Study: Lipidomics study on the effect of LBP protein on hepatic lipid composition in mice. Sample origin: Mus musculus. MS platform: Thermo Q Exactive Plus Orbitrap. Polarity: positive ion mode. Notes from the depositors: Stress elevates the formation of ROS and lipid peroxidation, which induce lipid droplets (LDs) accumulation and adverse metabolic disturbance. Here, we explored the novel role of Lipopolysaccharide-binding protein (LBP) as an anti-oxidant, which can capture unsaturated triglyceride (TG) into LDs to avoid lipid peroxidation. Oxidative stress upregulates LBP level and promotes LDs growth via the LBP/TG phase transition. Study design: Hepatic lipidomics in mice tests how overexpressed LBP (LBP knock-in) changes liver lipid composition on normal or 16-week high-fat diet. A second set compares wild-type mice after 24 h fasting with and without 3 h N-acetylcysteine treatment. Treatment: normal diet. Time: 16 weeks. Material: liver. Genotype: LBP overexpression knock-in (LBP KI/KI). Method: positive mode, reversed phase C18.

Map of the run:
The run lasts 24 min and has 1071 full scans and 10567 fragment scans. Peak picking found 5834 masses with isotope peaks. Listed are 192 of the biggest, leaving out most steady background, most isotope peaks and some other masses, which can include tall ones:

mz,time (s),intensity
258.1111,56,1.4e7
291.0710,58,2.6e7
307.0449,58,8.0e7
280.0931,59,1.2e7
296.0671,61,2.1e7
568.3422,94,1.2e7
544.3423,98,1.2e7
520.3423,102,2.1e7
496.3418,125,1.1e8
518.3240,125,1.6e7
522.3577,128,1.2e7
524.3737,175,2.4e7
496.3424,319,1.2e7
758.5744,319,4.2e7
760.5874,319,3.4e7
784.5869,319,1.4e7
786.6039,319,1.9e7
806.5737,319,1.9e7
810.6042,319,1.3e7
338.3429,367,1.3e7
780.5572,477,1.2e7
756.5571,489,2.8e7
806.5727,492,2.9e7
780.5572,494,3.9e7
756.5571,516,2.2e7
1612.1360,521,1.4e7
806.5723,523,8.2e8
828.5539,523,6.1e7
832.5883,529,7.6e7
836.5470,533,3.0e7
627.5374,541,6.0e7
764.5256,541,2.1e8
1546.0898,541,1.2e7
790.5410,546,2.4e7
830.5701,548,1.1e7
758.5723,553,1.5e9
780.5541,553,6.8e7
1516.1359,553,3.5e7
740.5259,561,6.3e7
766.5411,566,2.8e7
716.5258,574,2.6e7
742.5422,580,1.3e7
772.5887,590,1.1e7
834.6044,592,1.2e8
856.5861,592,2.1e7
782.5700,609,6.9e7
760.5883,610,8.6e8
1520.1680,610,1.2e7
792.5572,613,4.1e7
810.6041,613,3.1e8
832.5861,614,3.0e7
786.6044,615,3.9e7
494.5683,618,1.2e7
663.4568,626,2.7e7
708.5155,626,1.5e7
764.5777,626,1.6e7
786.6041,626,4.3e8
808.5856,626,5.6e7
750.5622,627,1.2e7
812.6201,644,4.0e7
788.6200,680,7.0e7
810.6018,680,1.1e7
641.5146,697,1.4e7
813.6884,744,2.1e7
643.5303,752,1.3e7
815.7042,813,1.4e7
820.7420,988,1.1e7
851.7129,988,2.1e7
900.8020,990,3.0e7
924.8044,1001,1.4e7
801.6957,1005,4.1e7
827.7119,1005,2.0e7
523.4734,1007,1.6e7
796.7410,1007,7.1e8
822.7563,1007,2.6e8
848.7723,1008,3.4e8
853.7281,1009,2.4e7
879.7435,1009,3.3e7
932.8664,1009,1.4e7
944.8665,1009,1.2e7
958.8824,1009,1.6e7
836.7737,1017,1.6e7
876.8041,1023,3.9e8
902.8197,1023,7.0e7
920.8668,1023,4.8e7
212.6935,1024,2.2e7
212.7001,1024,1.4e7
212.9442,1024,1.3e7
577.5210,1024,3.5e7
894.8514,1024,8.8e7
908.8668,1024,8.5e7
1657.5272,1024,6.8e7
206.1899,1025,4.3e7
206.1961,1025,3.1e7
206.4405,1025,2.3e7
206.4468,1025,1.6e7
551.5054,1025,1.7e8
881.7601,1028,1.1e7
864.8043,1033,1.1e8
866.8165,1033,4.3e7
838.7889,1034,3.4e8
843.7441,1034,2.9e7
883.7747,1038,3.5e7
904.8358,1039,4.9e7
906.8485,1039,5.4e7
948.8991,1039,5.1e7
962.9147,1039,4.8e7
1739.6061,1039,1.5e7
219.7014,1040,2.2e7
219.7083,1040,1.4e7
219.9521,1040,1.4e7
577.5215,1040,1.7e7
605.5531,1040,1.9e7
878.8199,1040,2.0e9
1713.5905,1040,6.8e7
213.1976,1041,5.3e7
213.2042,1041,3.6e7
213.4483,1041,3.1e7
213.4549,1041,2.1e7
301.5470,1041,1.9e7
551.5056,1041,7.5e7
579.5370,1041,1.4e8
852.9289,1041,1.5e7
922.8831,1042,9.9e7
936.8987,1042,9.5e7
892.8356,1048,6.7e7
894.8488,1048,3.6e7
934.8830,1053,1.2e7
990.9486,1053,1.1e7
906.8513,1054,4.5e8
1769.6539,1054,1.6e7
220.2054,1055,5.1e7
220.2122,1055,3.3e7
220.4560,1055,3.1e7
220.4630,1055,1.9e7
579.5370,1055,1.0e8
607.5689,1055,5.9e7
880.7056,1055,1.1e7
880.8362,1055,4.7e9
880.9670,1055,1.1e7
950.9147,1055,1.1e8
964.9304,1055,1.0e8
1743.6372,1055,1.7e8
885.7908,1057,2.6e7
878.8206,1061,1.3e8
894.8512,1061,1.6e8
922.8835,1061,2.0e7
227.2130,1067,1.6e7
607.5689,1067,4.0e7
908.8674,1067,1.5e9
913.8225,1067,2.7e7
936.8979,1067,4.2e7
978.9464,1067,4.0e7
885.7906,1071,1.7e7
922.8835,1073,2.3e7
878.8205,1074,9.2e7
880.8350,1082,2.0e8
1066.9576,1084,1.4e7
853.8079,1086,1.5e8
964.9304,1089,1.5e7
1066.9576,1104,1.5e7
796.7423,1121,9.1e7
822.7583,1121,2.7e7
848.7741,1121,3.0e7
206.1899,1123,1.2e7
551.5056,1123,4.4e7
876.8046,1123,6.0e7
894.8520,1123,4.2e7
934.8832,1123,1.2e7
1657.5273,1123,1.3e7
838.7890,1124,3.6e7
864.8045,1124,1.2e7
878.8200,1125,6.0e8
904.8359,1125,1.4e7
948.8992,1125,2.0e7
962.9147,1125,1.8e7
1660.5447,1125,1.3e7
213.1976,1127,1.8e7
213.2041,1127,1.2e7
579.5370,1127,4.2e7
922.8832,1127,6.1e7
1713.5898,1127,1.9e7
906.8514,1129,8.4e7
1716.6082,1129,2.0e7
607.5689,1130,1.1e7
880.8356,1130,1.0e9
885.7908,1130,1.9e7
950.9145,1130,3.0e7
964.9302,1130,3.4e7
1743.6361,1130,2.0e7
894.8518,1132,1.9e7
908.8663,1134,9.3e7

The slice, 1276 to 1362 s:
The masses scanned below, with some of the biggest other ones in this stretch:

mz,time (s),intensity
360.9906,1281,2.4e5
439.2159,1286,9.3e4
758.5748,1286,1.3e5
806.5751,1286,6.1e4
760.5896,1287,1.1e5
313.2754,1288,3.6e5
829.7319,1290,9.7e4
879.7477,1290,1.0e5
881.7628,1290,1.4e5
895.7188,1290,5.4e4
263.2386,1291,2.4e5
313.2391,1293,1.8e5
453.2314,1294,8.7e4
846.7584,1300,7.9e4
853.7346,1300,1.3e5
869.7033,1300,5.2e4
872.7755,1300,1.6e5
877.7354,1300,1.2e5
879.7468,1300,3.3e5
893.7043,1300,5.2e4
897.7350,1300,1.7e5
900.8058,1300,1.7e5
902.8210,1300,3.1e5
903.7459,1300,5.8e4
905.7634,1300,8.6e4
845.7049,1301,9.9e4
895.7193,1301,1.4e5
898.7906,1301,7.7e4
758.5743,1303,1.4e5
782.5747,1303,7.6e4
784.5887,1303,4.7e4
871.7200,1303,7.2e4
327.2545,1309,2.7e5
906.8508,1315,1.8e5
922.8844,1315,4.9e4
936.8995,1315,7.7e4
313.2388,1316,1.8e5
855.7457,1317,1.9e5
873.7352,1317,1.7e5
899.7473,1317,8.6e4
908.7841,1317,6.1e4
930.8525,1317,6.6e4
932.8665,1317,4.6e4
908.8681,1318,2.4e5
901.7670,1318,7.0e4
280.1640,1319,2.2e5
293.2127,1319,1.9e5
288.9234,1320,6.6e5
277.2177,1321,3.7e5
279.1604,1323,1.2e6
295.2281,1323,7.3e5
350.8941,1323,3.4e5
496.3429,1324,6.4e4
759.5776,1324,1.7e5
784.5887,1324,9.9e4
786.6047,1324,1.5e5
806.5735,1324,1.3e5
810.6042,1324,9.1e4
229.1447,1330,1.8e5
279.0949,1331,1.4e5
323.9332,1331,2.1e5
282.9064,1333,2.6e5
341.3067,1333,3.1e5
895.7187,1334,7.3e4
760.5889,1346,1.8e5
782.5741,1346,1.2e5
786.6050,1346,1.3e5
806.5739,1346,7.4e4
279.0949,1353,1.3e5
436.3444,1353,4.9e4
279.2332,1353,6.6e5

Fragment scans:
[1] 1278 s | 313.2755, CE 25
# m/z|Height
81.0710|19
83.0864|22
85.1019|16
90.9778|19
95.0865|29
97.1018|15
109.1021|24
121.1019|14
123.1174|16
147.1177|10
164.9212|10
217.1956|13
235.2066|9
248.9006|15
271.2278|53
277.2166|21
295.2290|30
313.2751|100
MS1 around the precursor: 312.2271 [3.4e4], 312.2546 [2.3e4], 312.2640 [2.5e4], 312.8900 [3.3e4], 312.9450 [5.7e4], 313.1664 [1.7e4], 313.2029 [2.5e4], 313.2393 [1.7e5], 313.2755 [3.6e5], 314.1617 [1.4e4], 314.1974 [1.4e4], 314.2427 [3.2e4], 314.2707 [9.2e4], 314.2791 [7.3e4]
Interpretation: Fragment formulas: 123.1174 C9H15+, 109.1021 C8H13+, 95.0865 C7H11+, 85.1019 C6H13+, 83.0864 C6H11+, 81.0710 C6H9+. Ion formula C19H37O3+; adduct and structure open. Possibly formed in the source.

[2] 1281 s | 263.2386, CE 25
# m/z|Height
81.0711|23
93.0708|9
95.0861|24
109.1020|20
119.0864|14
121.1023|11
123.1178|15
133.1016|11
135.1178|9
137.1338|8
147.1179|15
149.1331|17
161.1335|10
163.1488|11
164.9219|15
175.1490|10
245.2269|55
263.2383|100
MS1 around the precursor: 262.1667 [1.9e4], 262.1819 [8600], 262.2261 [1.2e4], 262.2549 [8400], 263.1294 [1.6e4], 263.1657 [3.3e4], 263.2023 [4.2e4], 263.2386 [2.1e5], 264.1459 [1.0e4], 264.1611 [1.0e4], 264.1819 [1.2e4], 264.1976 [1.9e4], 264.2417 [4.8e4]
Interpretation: Ion formula C18H31O+; adduct and structure open. Likely class: Fatty Acyls.

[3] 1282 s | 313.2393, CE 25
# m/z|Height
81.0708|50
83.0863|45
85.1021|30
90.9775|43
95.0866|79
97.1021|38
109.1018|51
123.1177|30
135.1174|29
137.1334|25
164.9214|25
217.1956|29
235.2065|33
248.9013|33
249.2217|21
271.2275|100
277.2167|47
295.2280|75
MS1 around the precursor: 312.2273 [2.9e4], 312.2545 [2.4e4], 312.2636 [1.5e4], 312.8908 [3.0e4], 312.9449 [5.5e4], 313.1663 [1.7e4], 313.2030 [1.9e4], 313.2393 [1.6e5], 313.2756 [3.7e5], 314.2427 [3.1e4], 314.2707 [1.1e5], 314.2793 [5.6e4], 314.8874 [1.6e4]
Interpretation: Fragment formulas: 109.1018 C8H13+, 95.0866 C7H11+, 83.0863 C6H11+, 81.0708 C6H9+. Ion formula C18H33O4+; adduct and structure open. The spectrum may be mixed.

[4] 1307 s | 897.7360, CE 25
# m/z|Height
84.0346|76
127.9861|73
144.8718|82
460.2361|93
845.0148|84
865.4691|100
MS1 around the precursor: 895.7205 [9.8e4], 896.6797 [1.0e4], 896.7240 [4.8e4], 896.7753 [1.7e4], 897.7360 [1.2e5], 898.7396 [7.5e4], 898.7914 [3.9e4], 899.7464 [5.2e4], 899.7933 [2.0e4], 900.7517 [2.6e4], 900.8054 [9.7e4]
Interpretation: Ion formula C55H102KO6+; adduct and structure open. This ion alone may not settle the call.

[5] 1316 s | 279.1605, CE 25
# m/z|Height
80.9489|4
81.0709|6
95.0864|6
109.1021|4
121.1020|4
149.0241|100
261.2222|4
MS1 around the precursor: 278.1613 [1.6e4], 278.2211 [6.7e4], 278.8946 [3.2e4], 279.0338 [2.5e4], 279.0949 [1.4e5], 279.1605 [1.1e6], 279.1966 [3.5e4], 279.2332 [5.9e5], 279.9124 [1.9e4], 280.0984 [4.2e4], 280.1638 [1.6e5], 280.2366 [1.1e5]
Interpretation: Likely formula C16H22O4 ([M+H]+, ion C16H23O4+).

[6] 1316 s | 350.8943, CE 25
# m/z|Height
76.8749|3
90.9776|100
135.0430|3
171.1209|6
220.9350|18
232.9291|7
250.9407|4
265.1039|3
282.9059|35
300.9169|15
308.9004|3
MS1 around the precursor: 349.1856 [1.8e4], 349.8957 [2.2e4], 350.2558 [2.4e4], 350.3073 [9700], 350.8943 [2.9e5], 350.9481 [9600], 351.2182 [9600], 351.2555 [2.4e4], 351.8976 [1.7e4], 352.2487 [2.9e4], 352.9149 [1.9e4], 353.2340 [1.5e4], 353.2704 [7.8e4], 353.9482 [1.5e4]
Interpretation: Reads as inorganic or metal-containing ion.

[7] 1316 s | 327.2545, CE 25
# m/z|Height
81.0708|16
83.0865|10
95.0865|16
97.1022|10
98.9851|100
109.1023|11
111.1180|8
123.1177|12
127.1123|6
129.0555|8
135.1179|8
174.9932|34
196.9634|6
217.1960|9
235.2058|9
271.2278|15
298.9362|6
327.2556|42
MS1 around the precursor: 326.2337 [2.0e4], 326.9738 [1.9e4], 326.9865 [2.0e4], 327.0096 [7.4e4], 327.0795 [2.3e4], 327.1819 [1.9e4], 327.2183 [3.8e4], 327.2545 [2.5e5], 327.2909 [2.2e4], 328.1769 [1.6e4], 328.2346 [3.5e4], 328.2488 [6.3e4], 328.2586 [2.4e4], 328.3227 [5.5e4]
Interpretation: Ion formula C19H35O4+; adduct and structure open. A better scan would help confirm this.

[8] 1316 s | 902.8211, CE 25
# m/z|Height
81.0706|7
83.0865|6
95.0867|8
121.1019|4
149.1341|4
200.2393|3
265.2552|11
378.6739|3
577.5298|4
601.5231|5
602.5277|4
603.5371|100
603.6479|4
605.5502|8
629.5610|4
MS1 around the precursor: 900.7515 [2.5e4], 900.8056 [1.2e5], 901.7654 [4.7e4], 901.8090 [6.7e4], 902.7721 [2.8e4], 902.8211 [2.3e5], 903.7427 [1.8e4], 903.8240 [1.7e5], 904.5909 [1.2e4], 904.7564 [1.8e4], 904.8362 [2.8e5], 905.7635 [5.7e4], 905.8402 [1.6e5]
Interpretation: Assigned product ions: 265.2552 C18H33O+, 95.0867 C7H11+, 81.0706 C6H9+. Ion formula C57H108NO6+; adduct and structure open.

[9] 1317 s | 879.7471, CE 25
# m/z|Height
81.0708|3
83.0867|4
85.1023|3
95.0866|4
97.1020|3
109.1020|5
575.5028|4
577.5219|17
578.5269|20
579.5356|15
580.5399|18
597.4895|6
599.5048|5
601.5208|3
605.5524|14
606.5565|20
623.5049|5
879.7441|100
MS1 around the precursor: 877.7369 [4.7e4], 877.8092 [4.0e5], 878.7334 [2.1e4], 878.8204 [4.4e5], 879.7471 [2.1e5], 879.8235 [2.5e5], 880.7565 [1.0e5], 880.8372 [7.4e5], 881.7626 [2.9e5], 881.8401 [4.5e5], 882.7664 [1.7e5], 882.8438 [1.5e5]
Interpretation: Ion formula C55H100NaO6+; adduct and structure open. A better scan would help confirm this. The spectrum may be mixed.

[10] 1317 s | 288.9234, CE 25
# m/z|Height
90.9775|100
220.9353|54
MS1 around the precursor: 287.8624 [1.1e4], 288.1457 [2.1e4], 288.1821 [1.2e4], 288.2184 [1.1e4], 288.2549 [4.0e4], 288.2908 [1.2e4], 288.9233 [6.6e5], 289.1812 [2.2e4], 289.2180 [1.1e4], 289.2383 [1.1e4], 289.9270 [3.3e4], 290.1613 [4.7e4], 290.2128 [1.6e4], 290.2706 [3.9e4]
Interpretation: Reads as inorganic or metal-containing ion.

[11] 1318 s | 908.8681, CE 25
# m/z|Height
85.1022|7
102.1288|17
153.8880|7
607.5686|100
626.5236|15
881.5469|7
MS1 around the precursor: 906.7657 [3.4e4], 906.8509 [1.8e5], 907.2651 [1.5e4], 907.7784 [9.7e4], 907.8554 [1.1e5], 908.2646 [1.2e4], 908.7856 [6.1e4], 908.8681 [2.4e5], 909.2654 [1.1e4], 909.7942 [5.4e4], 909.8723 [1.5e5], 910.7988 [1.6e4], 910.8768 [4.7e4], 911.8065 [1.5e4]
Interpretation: Ion formula C57H114NO6+; adduct and structure open.

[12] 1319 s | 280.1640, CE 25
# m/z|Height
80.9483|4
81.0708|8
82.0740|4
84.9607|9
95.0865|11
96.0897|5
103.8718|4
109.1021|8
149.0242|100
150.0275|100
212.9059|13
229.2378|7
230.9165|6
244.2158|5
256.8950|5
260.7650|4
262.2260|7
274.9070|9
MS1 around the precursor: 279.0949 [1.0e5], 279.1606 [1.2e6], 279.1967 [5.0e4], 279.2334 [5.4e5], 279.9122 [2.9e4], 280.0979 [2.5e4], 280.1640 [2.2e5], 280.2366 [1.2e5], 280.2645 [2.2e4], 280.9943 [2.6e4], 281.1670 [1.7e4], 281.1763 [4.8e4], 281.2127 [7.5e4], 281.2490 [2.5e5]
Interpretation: Ion formula C16H23O4+; adduct and structure open. What was isolated is the M+1 isotope of that ion.

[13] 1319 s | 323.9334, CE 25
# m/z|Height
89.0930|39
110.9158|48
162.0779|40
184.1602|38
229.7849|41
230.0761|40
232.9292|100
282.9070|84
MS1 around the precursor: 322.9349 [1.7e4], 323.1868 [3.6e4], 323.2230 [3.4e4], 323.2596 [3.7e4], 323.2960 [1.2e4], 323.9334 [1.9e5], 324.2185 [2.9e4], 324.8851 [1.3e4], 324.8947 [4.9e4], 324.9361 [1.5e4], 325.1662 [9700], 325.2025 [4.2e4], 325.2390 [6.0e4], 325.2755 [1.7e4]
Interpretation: Reads as inorganic or metal-containing ion. A better scan would help confirm this.

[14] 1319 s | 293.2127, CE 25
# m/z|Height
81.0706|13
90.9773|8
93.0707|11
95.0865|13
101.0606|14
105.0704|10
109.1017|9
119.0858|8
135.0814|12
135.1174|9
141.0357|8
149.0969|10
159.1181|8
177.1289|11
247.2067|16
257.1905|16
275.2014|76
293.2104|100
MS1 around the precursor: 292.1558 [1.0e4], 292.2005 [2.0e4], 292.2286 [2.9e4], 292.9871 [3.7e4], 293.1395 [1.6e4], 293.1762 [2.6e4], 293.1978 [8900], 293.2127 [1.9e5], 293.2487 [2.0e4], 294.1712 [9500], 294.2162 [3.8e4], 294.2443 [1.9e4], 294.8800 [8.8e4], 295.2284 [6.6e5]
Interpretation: Low-mass fragments fit 135.0814 C9H11O+, 101.0606 C5H9O2+, 95.0865 C7H11+, 93.0707 C7H9+, 81.0706 C6H9+.

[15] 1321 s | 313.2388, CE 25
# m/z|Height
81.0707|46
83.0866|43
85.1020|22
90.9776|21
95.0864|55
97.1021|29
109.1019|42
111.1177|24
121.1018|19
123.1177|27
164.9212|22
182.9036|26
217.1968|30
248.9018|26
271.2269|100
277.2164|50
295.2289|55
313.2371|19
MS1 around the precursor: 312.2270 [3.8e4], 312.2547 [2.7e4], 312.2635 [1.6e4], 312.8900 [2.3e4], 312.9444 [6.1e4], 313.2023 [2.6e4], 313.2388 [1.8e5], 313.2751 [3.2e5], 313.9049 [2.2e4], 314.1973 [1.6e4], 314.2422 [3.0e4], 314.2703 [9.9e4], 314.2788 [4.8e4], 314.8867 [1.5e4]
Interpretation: Ion formula C18H33O4+; adduct and structure open. The spectrum may be mixed.

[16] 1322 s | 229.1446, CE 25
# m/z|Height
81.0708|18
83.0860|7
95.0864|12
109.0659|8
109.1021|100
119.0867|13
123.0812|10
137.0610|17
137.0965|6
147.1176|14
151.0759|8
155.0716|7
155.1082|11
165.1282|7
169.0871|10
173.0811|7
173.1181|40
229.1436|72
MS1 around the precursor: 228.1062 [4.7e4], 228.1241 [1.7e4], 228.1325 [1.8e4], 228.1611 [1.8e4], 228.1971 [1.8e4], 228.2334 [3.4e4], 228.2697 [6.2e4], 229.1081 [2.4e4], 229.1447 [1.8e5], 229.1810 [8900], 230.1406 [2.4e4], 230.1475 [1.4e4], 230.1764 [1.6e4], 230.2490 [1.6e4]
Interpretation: Ranked ion formulas (unconfirmed): C12H21O4+ 0.82. If right, neutral C12H20O4, [M+H]+. Under C12H21O4+: fragments: 173.1181 C9H17O3+, 109.1021 C8H13+.

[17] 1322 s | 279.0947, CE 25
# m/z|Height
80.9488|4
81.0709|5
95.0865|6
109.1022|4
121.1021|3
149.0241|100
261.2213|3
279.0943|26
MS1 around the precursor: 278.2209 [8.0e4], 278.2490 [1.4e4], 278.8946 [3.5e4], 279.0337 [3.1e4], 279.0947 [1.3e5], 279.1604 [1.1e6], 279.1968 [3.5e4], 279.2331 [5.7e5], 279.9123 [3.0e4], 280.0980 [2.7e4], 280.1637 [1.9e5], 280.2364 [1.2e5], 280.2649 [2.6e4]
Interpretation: Best ion formula, uncertain: C18H16OP+. This spectrum alone may not be enough to confirm it. Some main peaks are unassigned, so the spectrum may be mixed. The spectrum may be mixed.

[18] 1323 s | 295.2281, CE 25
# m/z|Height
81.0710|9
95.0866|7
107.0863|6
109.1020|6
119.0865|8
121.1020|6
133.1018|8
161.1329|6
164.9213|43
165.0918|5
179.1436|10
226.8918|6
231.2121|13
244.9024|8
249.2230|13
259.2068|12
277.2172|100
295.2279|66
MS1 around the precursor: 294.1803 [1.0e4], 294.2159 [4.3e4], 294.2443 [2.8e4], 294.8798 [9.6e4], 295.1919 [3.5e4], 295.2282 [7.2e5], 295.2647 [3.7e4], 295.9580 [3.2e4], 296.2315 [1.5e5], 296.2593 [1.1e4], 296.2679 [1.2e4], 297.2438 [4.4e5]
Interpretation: Ion formula C18H31O3+; adduct and structure open.

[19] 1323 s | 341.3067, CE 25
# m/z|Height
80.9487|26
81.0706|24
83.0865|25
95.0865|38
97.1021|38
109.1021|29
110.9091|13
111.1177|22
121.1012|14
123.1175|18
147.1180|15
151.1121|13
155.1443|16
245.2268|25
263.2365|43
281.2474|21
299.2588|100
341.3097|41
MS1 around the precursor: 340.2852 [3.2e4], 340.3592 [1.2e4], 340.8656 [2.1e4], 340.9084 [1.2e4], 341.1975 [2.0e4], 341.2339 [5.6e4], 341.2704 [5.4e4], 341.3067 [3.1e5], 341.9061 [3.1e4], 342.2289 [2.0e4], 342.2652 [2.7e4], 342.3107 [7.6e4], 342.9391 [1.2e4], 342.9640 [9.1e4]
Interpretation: Ion formula C21H41O3+; adduct and structure open. Possibly formed in the source.

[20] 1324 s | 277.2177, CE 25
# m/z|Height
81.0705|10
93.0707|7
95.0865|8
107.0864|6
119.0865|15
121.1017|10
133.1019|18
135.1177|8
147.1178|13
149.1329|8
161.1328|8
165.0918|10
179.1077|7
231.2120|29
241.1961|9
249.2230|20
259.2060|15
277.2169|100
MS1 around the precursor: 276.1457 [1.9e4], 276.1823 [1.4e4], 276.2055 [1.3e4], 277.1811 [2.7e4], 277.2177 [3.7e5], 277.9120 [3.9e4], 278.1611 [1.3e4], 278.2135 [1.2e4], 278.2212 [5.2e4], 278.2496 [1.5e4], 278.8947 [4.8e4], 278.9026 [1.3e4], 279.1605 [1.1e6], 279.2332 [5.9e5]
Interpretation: Ranked ion formulas (unconfirmed): C18H29O2+ 0.94. Mass differences fit CO to 249.2230, CH2O2 to 231.2120. Low-mass fragments fit 147.1178 C11H15+, 133.1019 C10H13+, 121.1017 C9H13+, 119.0865 C9H11+, 81.0705 C6H9+.

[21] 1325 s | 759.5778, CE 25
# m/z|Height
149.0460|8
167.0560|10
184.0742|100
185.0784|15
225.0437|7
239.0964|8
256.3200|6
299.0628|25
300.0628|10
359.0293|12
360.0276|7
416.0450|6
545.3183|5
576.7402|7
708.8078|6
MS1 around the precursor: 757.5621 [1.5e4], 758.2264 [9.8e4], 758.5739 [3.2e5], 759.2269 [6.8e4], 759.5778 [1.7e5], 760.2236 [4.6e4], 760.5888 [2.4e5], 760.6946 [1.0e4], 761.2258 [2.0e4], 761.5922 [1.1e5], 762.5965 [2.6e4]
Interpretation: Probably PC 34:2, C42H80NO8P, as [M+H]+. What was isolated is the M+1 isotope of that ion.

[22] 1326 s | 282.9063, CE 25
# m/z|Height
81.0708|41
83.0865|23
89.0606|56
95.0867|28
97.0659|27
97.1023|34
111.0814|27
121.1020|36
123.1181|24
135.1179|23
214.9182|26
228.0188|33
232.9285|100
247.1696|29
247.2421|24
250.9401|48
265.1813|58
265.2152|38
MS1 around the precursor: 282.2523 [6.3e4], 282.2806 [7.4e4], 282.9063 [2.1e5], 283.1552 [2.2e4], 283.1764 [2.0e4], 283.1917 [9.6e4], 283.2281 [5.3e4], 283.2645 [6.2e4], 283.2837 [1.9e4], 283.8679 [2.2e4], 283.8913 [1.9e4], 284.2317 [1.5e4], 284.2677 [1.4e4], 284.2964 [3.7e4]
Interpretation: Low-mass fragments fit 81.0708 C6H9+. The spectrum may be mixed.

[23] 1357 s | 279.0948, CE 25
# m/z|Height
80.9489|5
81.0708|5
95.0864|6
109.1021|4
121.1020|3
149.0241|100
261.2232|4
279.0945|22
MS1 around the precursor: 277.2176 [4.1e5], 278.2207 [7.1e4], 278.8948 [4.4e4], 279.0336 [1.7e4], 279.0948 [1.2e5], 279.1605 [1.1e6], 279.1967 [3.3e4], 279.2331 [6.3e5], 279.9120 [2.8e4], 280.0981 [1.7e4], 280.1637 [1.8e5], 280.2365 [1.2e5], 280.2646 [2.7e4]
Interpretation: Best ion formula, uncertain: C18H16OP+. This spectrum alone may not be enough to confirm it. Some main peaks are unassigned, so the spectrum may be mixed. The spectrum may be mixed.

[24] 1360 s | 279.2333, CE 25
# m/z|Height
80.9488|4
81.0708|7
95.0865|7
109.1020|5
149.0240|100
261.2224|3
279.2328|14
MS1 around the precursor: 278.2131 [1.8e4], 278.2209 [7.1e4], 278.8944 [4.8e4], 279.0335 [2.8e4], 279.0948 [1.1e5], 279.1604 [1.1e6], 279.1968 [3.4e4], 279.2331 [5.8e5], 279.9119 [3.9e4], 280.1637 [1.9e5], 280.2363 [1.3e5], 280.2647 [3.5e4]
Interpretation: Ion formula C18H31O2+; adduct and structure open. Some main peaks are unassigned, so the spectrum may be mixed. The spectrum may be mixed.

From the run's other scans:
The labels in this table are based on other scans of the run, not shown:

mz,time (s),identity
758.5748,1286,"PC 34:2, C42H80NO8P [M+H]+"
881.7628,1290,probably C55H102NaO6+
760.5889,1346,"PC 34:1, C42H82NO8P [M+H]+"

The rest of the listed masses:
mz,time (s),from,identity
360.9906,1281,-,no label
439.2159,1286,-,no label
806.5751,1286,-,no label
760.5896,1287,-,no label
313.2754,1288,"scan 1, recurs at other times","C19H37O3+ (perhaps background, or a peak's tail)"
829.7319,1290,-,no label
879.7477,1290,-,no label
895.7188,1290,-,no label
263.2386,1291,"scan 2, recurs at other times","C18H31O+ (perhaps background, or a peak's tail)"
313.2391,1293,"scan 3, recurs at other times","C18H33O4+ (the spectrum may be mixed) (perhaps background, or a peak's tail)"
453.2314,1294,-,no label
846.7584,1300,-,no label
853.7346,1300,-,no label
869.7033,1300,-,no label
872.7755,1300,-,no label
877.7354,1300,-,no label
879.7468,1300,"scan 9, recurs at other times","probably C55H100NaO6+ (the spectrum may be mixed) (perhaps background, or a peak's tail)"
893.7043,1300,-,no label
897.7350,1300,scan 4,probably C55H102KO6+
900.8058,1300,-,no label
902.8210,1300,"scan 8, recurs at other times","probably C57H108NO6+ (perhaps background, or a peak's tail)"
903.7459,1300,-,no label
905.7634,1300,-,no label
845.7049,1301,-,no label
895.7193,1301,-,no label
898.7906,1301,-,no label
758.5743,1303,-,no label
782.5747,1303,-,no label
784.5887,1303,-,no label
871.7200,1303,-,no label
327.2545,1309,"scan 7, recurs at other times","probably C19H35O4+ (perhaps background, or a peak's tail)"
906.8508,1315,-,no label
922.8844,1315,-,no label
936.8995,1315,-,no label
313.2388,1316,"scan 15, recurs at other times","C18H33O4+ (the spectrum may be mixed) (perhaps background, or a peak's tail)"
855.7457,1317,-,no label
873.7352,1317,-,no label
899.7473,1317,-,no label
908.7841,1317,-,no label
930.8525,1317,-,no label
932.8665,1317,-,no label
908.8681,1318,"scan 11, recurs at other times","probably C57H114NO6+ (perhaps background, or a peak's tail)"
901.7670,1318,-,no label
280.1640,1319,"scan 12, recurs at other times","perhaps an isotope peak of C16H23O4+ (perhaps background, or a peak's tail)"
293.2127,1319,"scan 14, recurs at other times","no label (perhaps background, or a peak's tail)"
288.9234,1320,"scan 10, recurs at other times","probably an inorganic or metal-containing ion (perhaps background, or a peak's tail)"
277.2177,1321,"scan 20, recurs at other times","no label (perhaps background, or a peak's tail)"
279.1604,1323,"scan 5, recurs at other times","probably C16H22O4 [M+H]+ (perhaps background, or a peak's tail)"
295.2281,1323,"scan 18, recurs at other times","probably C18H31O3+ (perhaps background, or a peak's tail)"
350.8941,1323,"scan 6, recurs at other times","probably an inorganic or metal-containing ion (perhaps background, or a peak's tail)"
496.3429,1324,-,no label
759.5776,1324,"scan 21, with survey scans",probably an isotope peak of 758.5740
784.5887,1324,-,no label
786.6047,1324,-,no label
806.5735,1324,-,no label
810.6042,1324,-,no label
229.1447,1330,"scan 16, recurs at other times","no label (perhaps background, or a peak's tail)"
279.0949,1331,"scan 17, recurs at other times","tentatively C18H16OP+ (the spectrum may be mixed) (perhaps background, or a peak's tail)"
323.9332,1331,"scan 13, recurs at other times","probably an inorganic or metal-containing ion (perhaps background, or a peak's tail)"
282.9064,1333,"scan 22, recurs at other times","no label (perhaps background, or a peak's tail)"
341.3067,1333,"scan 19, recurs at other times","C21H41O3+ (perhaps background, or a peak's tail)"
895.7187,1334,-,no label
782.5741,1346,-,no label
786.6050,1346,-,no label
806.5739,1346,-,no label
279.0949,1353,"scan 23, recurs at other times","tentatively C18H16OP+ (the spectrum may be mixed) (perhaps background, or a peak's tail)"
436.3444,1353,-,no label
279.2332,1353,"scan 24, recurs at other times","probably C18H31O2+ (the spectrum may be mixed) (perhaps background, or a peak's tail)"